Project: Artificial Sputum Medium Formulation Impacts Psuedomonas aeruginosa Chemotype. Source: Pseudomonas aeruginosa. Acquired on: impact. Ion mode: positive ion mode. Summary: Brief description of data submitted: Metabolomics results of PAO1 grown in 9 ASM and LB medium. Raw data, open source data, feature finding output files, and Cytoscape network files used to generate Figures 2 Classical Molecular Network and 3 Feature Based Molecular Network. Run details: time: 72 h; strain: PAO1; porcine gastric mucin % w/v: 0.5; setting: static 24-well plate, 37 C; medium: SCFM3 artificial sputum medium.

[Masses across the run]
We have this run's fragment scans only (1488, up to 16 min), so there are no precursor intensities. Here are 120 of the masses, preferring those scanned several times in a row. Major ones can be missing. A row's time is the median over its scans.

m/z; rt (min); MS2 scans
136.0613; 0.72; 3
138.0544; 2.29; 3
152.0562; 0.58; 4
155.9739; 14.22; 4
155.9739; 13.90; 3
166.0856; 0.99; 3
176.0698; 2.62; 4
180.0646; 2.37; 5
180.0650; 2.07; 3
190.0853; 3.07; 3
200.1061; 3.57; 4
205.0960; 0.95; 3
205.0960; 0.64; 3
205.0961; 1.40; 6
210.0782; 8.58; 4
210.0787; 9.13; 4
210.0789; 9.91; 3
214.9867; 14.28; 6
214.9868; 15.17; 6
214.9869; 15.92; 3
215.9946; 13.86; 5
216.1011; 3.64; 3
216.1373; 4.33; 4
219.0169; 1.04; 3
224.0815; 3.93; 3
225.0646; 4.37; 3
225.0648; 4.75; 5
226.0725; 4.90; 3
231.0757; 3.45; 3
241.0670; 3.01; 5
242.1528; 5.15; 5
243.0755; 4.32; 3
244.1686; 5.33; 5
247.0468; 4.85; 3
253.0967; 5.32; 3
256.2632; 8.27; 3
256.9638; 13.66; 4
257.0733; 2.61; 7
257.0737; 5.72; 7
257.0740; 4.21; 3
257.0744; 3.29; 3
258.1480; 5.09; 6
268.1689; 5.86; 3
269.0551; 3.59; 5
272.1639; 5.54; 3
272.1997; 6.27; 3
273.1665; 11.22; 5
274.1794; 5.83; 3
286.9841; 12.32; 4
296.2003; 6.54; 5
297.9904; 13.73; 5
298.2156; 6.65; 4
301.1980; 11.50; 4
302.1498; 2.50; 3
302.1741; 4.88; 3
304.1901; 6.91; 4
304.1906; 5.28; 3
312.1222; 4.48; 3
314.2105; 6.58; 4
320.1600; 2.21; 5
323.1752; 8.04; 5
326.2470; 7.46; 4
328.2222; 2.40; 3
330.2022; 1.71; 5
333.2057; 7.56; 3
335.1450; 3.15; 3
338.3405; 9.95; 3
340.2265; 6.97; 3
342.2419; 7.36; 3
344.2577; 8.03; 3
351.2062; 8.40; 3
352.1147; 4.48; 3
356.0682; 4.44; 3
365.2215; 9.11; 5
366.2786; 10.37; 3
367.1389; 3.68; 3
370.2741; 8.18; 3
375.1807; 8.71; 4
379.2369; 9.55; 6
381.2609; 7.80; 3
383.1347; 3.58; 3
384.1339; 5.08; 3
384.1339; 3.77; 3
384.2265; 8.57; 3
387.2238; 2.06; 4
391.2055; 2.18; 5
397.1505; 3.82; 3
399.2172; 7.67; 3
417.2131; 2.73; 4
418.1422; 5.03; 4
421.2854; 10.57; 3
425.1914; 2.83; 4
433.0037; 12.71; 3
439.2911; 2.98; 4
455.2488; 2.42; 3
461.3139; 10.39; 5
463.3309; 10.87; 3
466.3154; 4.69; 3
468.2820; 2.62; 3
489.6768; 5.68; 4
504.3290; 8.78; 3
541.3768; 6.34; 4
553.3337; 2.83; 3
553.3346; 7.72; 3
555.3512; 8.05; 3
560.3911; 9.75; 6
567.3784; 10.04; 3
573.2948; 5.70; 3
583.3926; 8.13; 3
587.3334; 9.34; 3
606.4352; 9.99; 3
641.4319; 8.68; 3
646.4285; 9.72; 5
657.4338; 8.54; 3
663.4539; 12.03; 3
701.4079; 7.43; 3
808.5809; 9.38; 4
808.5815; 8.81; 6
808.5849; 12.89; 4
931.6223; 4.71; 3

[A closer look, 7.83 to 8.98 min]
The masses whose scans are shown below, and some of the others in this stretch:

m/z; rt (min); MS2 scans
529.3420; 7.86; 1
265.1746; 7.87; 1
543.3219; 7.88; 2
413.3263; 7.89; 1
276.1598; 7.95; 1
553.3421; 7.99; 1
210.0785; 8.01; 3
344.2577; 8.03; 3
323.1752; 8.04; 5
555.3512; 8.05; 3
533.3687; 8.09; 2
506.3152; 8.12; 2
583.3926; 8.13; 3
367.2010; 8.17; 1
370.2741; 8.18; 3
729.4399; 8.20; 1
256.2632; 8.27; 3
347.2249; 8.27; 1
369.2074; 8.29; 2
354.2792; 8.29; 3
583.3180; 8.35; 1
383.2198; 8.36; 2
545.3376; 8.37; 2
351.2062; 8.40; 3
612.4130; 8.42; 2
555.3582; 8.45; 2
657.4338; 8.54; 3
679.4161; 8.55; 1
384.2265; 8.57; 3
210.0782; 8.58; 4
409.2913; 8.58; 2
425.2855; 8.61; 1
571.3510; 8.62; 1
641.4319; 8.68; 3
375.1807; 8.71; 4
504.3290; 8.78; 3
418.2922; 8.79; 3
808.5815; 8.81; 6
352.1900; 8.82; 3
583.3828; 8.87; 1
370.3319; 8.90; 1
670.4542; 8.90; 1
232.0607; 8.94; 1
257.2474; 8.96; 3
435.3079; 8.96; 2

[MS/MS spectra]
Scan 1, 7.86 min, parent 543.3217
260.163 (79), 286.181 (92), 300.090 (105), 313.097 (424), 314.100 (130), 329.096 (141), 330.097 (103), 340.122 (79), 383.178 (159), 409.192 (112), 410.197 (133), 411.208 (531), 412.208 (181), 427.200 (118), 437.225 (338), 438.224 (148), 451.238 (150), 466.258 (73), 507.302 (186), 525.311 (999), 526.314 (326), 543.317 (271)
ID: Mass differences fit H2O to 525.311, 2 H2O to 507.302.

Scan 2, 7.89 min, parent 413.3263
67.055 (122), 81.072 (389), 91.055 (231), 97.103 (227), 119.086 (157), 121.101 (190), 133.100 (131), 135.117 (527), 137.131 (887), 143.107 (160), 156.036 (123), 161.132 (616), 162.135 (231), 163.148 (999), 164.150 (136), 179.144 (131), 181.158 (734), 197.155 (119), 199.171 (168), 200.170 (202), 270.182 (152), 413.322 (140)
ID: Small ions: 163.148 C12H19+, 135.117 C10H15+, 121.101 C9H13+, 119.086 C9H11+, 91.055 C7H7+, 67.055 C5H7+. Formula candidates: C24H45O5+, score 0.23.

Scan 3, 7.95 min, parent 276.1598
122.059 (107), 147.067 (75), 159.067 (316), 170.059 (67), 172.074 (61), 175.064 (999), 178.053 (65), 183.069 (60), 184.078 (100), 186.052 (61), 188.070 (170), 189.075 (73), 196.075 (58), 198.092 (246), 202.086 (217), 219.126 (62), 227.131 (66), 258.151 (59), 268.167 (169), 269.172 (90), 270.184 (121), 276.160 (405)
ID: Tentative composition C16H22NO3+. This scan alone may not settle the call. (p = 0.79).
Fragment ions: m/z 276.160 precursor; m/z 202.086 C12H12NO2+; m/z 198.092 C13H12NO+; m/z 196.075 C13H10NO+; m/z 188.070 C11H10NO2+; m/z 175.064 C10H9NO2+•; m/z 172.074 C11H10NO+; m/z 159.067 C10H9NO+•; m/z 122.059 C7H8NO+

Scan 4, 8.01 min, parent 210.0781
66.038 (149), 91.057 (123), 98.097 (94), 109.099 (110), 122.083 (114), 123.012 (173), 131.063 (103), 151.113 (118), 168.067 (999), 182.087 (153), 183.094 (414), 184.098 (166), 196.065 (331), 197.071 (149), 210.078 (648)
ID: Ion formula C7H16NO4S+; adduct and structure open. This scan alone may not settle the call. Some main peaks are unassigned, so the spectrum may be mixed.

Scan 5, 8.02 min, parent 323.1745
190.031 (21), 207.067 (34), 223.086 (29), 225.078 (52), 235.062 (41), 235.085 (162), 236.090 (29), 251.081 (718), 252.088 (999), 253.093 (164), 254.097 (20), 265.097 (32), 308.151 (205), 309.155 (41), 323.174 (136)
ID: Ion formula C20H23N2O2+; adduct and structure open. (p = 1.00). Class: Anthracenes.
Fragment ions: m/z 323.174 precursor; m/z 308.151 C19H20N2O2+•; m/z 252.088 C15H12N2O2+•; m/z 251.081 C15H11N2O2+; m/z 235.085 C15H11N2O+

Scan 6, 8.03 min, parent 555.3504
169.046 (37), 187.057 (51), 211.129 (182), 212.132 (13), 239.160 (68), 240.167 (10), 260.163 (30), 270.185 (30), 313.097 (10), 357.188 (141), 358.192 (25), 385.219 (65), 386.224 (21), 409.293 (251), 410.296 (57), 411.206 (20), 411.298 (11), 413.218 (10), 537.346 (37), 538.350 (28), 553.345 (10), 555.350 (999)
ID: [M+Na]+ of C28H52O9; a weak lead is CCCCCCCCCC(CC(=O)O)OC(=O)CC(CCCCCCC)OC1OC(C)C(O)C(O)C1O or something close to it. (p = 0.52). Class: Fatty Acyls.
Fragment ions: m/z 409.293 C22H42NaO5+; m/z 239.160 C12H24NaO3+; m/z 211.129 C10H20NaO3+; m/z 187.057 C6H12NaO5+; m/z 169.046 C6H10NaO4+
Candidates for C28H52O9 [M+Na]+, with the chance of each: CCCCCCCCCC(CC(=O)O)OC(=O)CC(CCCCCCC)OC1OC(C)C(O)C(O)C1O, p=0.40; CCCCCCCCCC(CC(=O)OC(CCCCCCC)CC(=O)O)OC1OC(C)C(O)C(O)C1O, p=0.15; none of these, p=0.45

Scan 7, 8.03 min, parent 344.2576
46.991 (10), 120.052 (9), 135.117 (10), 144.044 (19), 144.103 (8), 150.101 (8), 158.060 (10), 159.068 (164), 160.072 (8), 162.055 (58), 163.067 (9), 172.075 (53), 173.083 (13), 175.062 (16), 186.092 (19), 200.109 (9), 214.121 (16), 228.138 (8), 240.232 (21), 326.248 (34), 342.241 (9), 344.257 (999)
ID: Tentative composition C22H34NO2+. This scan alone may not settle the call. (p = 0.71).
Fragment ions: m/z 344.257 precursor; m/z 326.248 C22H32NO+; m/z 240.232 C15H30NO+; m/z 228.138 C15H18NO+; m/z 214.121 C14H16NO+; m/z 186.092 C12H12NO+; m/z 172.075 C11H10NO+; m/z 162.055 C9H8NO2+; m/z 159.068 C10H9NO+•; m/z 158.060 C10H8NO+; m/z 144.044 C9H6NO+; m/z 135.117 C10H15+

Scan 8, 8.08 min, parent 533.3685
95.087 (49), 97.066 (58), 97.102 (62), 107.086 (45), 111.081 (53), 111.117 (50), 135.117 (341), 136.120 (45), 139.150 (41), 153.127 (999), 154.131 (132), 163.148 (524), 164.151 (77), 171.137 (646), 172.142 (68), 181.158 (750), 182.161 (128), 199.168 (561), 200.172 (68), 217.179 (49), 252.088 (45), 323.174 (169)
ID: Elutes with scan 6, and the two masses fit one molecule, C28H52O9, as [M+Na]+ there and [M+H]+ here. Without that clue: [M+H]+ of C28H52O9; a weak lead is CCCCCCCCCC(CC(=O)OC(CCCCCCC)CC(=O)O)OC1OC(C)C(O)C(O)C1O or something close to it. (p = 0.53). Class: Fatty Acyls.
Fragment ions: m/z 217.179 C12H25O3+; m/z 199.168 C12H23O2+; m/z 181.158 C12H21O+; m/z 171.137 C10H19O2+; m/z 163.148 C12H19+; m/z 153.127 C10H17O+; m/z 135.117 C10H15+; m/z 111.117 C8H15+; m/z 111.081 C7H11O+; m/z 107.086 C8H11+; m/z 97.102 C7H13+; m/z 97.066 C6H9O+
Candidates for C28H52O9 [M+H]+, with the chance of each: CCCCCCCCCC(CC(=O)OC(CCCCCCC)CC(=O)O)OC1OC(C)C(O)C(O)C1O, p=0.26; CCCCCCCCCC(CC(=O)O)OC(=O)CC(CCCCCCC)OC1OC(C)C(O)C(O)C1O, p=0.18; none of these, p=0.56

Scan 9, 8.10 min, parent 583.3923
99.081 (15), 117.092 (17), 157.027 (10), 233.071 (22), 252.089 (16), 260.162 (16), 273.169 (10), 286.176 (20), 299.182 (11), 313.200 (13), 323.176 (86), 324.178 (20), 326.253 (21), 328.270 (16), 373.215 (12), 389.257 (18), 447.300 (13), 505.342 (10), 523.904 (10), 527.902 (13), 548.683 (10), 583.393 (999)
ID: Small ions: 99.081 C6H11O+.

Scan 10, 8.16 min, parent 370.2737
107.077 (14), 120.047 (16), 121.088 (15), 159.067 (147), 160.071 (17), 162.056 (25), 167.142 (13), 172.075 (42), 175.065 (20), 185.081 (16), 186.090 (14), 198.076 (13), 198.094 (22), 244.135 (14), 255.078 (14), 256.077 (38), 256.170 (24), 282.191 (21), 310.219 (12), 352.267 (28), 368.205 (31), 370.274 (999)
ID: Tentative composition C24H36NO2+. This scan alone may not settle the call.

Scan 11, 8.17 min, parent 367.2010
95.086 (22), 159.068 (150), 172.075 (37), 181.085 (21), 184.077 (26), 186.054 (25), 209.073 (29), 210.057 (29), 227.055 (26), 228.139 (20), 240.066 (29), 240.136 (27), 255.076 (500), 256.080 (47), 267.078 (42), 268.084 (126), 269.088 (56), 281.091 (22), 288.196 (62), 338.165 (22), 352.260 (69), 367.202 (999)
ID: C22H27N2O3+; most likely C22H26N2O3 as [M+H]+. No structure assigned. (p = 0.77).
Fragment ions: m/z 281.091 C16H13N2O3+; m/z 268.084 C15H12N2O3+•; m/z 255.076 C14H11N2O3+; m/z 240.136 C16H18NO+; m/z 240.066 C14H10NO3+; m/z 228.139 C15H18NO+; m/z 186.054 C11H8NO2+; m/z 181.085 C10H13O3+; m/z 172.075 C11H10NO+; m/z 159.068 C10H9NO+•; m/z 95.086 C7H11+

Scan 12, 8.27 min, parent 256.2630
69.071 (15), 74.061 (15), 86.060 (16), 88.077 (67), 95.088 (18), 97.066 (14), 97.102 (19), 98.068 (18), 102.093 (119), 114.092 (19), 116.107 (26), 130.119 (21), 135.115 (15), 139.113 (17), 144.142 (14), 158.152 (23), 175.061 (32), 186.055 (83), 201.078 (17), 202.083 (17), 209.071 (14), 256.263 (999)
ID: Tentative composition C16H34NO+.

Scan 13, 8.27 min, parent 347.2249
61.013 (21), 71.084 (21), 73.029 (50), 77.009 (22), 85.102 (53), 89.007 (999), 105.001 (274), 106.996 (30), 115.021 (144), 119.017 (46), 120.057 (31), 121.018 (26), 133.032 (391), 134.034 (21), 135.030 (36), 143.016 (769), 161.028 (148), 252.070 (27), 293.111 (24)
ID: Tentative composition C18H35O4S+. (p = 0.78).
Fragment ions: m/z 143.016 C6H7O2S+; m/z 133.032 C5H9O2S+; m/z 119.017 C4H7O2S+; m/z 115.021 C5H7OS+; m/z 105.001 C3H5O2S+; m/z 85.102 C6H13+; m/z 73.029 C3H5O2+

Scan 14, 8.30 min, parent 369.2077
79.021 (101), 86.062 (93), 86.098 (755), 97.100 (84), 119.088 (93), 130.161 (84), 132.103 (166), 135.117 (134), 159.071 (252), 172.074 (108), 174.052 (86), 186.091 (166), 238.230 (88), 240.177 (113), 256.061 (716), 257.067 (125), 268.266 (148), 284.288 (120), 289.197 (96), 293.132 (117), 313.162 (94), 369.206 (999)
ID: Small ions: 135.117 C10H15+, 97.100 C7H13+.

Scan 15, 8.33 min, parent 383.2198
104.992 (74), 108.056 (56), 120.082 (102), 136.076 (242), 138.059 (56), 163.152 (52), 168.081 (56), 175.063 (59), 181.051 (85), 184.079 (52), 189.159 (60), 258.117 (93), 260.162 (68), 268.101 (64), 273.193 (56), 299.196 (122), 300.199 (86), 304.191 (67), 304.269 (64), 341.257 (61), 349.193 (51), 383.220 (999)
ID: Small ions: 136.076 C8H10NO+.

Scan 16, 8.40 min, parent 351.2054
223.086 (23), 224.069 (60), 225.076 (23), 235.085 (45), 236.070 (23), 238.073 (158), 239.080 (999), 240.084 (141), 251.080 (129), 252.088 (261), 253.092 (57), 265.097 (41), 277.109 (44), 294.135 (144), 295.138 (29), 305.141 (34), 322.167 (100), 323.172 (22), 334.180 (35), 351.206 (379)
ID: [M+H]+ of C22H26N2O2; probably 1,4-Bis(butylamino)anthracene-9,10-dione, CCCCNc1ccc(NCCCC)c2c1C(=O)c1ccccc1C2=O or a near isomer. (p = 0.83). Class: Anthracenes.
Fragment ions: m/z 351.206 precursor; m/z 322.167 C20H22N2O2+•; m/z 294.135 C18H18N2O2+•; m/z 265.097 C16H13N2O2+; m/z 252.088 C15H12N2O2+•; m/z 251.080 C15H11N2O2+; m/z 239.080 C14H11N2O2+; m/z 238.073 C14H10N2O2+•; m/z 235.085 C15H11N2O+; m/z 224.069 C14H10NO2+
Candidates for C22H26N2O2 [M+H]+, with the chance of each: 1,4-Bis(butylamino)anthracene-9,10-dione, CCCCNc1ccc(NCCCC)c2c1C(=O)c1ccccc1C2=O, p=0.18; 1-amino-4-(octylamino)anthracene-9,10-dione, CCCCCCCCNc1ccc(N)c2c1C(=O)c1ccccc1C2=O, p=0.16; none of these, p=0.66

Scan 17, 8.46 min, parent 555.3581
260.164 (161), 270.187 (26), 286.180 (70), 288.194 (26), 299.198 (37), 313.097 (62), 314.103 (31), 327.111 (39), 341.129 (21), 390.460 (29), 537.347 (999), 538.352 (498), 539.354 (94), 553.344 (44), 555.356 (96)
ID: Mass differences fit H2O to 537.347. Formula candidates: C36H47N2O3+, score 0.15.

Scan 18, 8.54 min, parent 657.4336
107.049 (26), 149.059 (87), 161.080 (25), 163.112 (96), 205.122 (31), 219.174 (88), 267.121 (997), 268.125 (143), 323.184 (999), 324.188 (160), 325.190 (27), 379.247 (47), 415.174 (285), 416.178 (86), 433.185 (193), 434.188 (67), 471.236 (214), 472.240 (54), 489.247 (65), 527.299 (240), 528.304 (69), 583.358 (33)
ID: Tentatively CC(C)(C)c1cc(CCC(=O)OCC(CO)(CO)COC(=O)CCc2cc(C(C)(C)C)c(O)c(C(C)(C)C)c2)cc(C(C)(C)C)c1O (C39H60O8, [M+H]+). (p = 0.65). Class: Benzene and substituted derivatives.
Fragment ions: m/z 527.299 C31H43O7+; m/z 489.247 C27H37O8+; m/z 471.236 C27H35O7+; m/z 433.185 C23H29O8+; m/z 415.174 C23H27O7+; m/z 379.247 C22H35O5+; m/z 323.184 C18H27O5+; m/z 267.121 C14H19O5+; m/z 219.174 C15H23O+; m/z 163.112 C11H15O+; m/z 149.059 C9H9O2+
Candidates for C39H60O8 [M+H]+, with the chance of each: CC(C)(C)c1cc(CCC(=O)OCC(CO)(CO)COC(=O)CCc2cc(C(C)(C)C)c(O)c(C(C)(C)C)c2)cc(C(C)(C)C)c1O, p=0.65; CC(C)(C)c1cc(CCC(=O)OCC(C)(COC(=O)CCc2cc(C(C)(C)C)c(O)c(C(C)(C)C)c2)C(O)O)cc(C(C)(C)C)c1O, p=0.07; none of these, p=0.28

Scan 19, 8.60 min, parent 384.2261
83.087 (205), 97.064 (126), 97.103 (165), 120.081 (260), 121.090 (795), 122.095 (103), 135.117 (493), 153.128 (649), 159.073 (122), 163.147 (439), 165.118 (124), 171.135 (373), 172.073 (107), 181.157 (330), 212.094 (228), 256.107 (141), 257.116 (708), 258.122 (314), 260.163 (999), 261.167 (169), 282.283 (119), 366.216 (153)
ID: Mass differences fit H2O to 366.216. Small ions: 153.128 C10H17O+, 135.117 C10H15+, 120.081 C8H10N+.

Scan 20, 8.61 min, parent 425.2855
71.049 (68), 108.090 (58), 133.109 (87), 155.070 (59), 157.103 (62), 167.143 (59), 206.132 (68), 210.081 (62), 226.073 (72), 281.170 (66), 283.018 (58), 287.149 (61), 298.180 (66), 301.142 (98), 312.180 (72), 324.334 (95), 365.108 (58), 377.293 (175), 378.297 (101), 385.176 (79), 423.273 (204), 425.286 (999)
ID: Tentative composition C22H42NaO6+. This ion alone may not settle the call.

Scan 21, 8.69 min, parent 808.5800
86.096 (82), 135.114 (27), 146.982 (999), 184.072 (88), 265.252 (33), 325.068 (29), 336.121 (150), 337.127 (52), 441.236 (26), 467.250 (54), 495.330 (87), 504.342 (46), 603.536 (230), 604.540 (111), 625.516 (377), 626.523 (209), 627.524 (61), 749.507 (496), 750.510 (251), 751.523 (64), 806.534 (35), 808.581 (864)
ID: Ion formula C44H84NNaO8P+; adduct and structure open. (p = 0.95).
Fragment ions: m/z 808.581 precursor; m/z 751.523 C41H77NaO8P+; m/z 750.510 C41H76NaO8P+•; m/z 749.507 C41H75NaO8P+; m/z 467.250 C23H41NaO6P+; m/z 146.982 C2H5NaO4P+; m/z 86.096 C5H12N+

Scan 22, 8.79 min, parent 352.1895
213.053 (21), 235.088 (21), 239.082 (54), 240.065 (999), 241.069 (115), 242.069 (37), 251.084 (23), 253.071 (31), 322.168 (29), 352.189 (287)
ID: Tentative composition C22H26NO3+. (p = 0.77).
Fragment ions: m/z 352.189 precursor; m/z 240.065 C14H10NO3+

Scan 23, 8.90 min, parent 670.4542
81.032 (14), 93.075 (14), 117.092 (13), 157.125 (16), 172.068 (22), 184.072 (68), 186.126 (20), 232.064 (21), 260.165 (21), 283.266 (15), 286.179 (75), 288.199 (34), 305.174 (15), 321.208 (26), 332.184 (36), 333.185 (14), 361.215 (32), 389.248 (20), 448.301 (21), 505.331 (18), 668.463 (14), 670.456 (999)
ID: Small ions: 117.092 C6H13O2+.

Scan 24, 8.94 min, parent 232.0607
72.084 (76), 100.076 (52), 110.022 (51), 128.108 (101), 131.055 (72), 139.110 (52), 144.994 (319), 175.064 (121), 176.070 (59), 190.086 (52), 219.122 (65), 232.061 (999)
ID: Tentatively 3[N-Morpholino]propane sulfonic acid, O=S(=O)(O)CCCN1CCOCC1 (C7H15NO4S, [M+Na]+).

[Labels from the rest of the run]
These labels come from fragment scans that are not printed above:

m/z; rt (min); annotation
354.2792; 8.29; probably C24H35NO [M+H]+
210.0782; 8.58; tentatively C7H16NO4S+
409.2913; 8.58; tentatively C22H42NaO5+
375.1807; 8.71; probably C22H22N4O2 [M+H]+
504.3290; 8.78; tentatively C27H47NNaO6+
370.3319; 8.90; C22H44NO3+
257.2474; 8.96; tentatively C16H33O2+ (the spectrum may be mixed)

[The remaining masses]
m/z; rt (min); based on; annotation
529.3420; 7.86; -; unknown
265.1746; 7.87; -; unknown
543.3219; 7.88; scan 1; unknown
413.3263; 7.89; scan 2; unknown
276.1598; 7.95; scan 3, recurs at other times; tentatively C16H22NO3+ (perhaps background, or a peak's tail)
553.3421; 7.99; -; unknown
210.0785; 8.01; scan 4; probably C7H16NO4S+ (the spectrum may be mixed)
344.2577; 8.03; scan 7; tentatively C22H34NO2+
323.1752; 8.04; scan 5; C20H23N2O2+
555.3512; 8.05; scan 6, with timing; tentatively CCCCCCCCCC(CC(=O)O)OC(=O)CC(CCCCCCC)OC1OC(C)C(O)C(O)C1O or an isomer, C28H52O9 [M+Na]+, though it may just be [M+Na]+ of the molecule that gives 533.3687 (C28H52O9)
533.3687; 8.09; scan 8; tentatively CCCCCCCCCC(CC(=O)OC(CCCCCCC)CC(=O)O)OC1OC(C)C(O)C(O)C1O or an isomer, C28H52O9 [M+H]+
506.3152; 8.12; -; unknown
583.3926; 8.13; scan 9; unknown
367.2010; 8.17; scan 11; probably C22H26N2O3 [M+H]+
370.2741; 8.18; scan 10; tentatively C24H36NO2+
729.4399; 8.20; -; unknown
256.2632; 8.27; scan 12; tentatively C16H34NO+
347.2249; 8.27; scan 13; tentatively C18H35O4S+
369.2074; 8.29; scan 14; unknown
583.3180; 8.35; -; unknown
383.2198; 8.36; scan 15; unknown
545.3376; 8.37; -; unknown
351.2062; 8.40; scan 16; likely 1,4-Bis(butylamino)anthracene-9,10-dione or an isomer, C22H26N2O2 [M+H]+, usually a lab contaminant
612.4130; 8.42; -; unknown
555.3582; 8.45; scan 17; unknown
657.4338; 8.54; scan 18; tentatively CC(C)(C)c1cc(CCC(=O)OCC(CO)(CO)COC(=O)CCc2cc(C(C)(C)C)c(O)c(C(C)(C)C)c2)cc(C(C)(C)C)c1O, C39H60O8 [M+H]+, usually a lab contaminant
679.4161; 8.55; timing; probably [M+Na]+ of the molecule that gives 657.4338 (C39H60O8), usually a lab contaminant
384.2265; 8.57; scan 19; unknown
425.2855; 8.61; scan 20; tentatively C22H42NaO6+
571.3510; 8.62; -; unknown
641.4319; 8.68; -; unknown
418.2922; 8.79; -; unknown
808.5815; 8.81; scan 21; C44H84NNaO8P+
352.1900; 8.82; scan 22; tentatively C22H26NO3+
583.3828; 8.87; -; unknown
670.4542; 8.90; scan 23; unknown
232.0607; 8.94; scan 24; tentatively 3[N-Morpholino]propane sulfonic acid, C7H15NO4S [M+Na]+, usually a lab contaminant
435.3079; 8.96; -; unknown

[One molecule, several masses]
- At 8.54 min, 2 masses probably come from one molecule, tentatively CC(C)(C)c1cc(CCC(=O)OCC(CO)(CO)COC(=O)CCc2cc(C(C)(C)C)c(O)c(C(C)(C)C)c2)cc(C(C)(C)C)c1O (C39H60O8), usually a lab contaminant: 657.4338 [M+H]+ and 679.4161 [M+Na]+.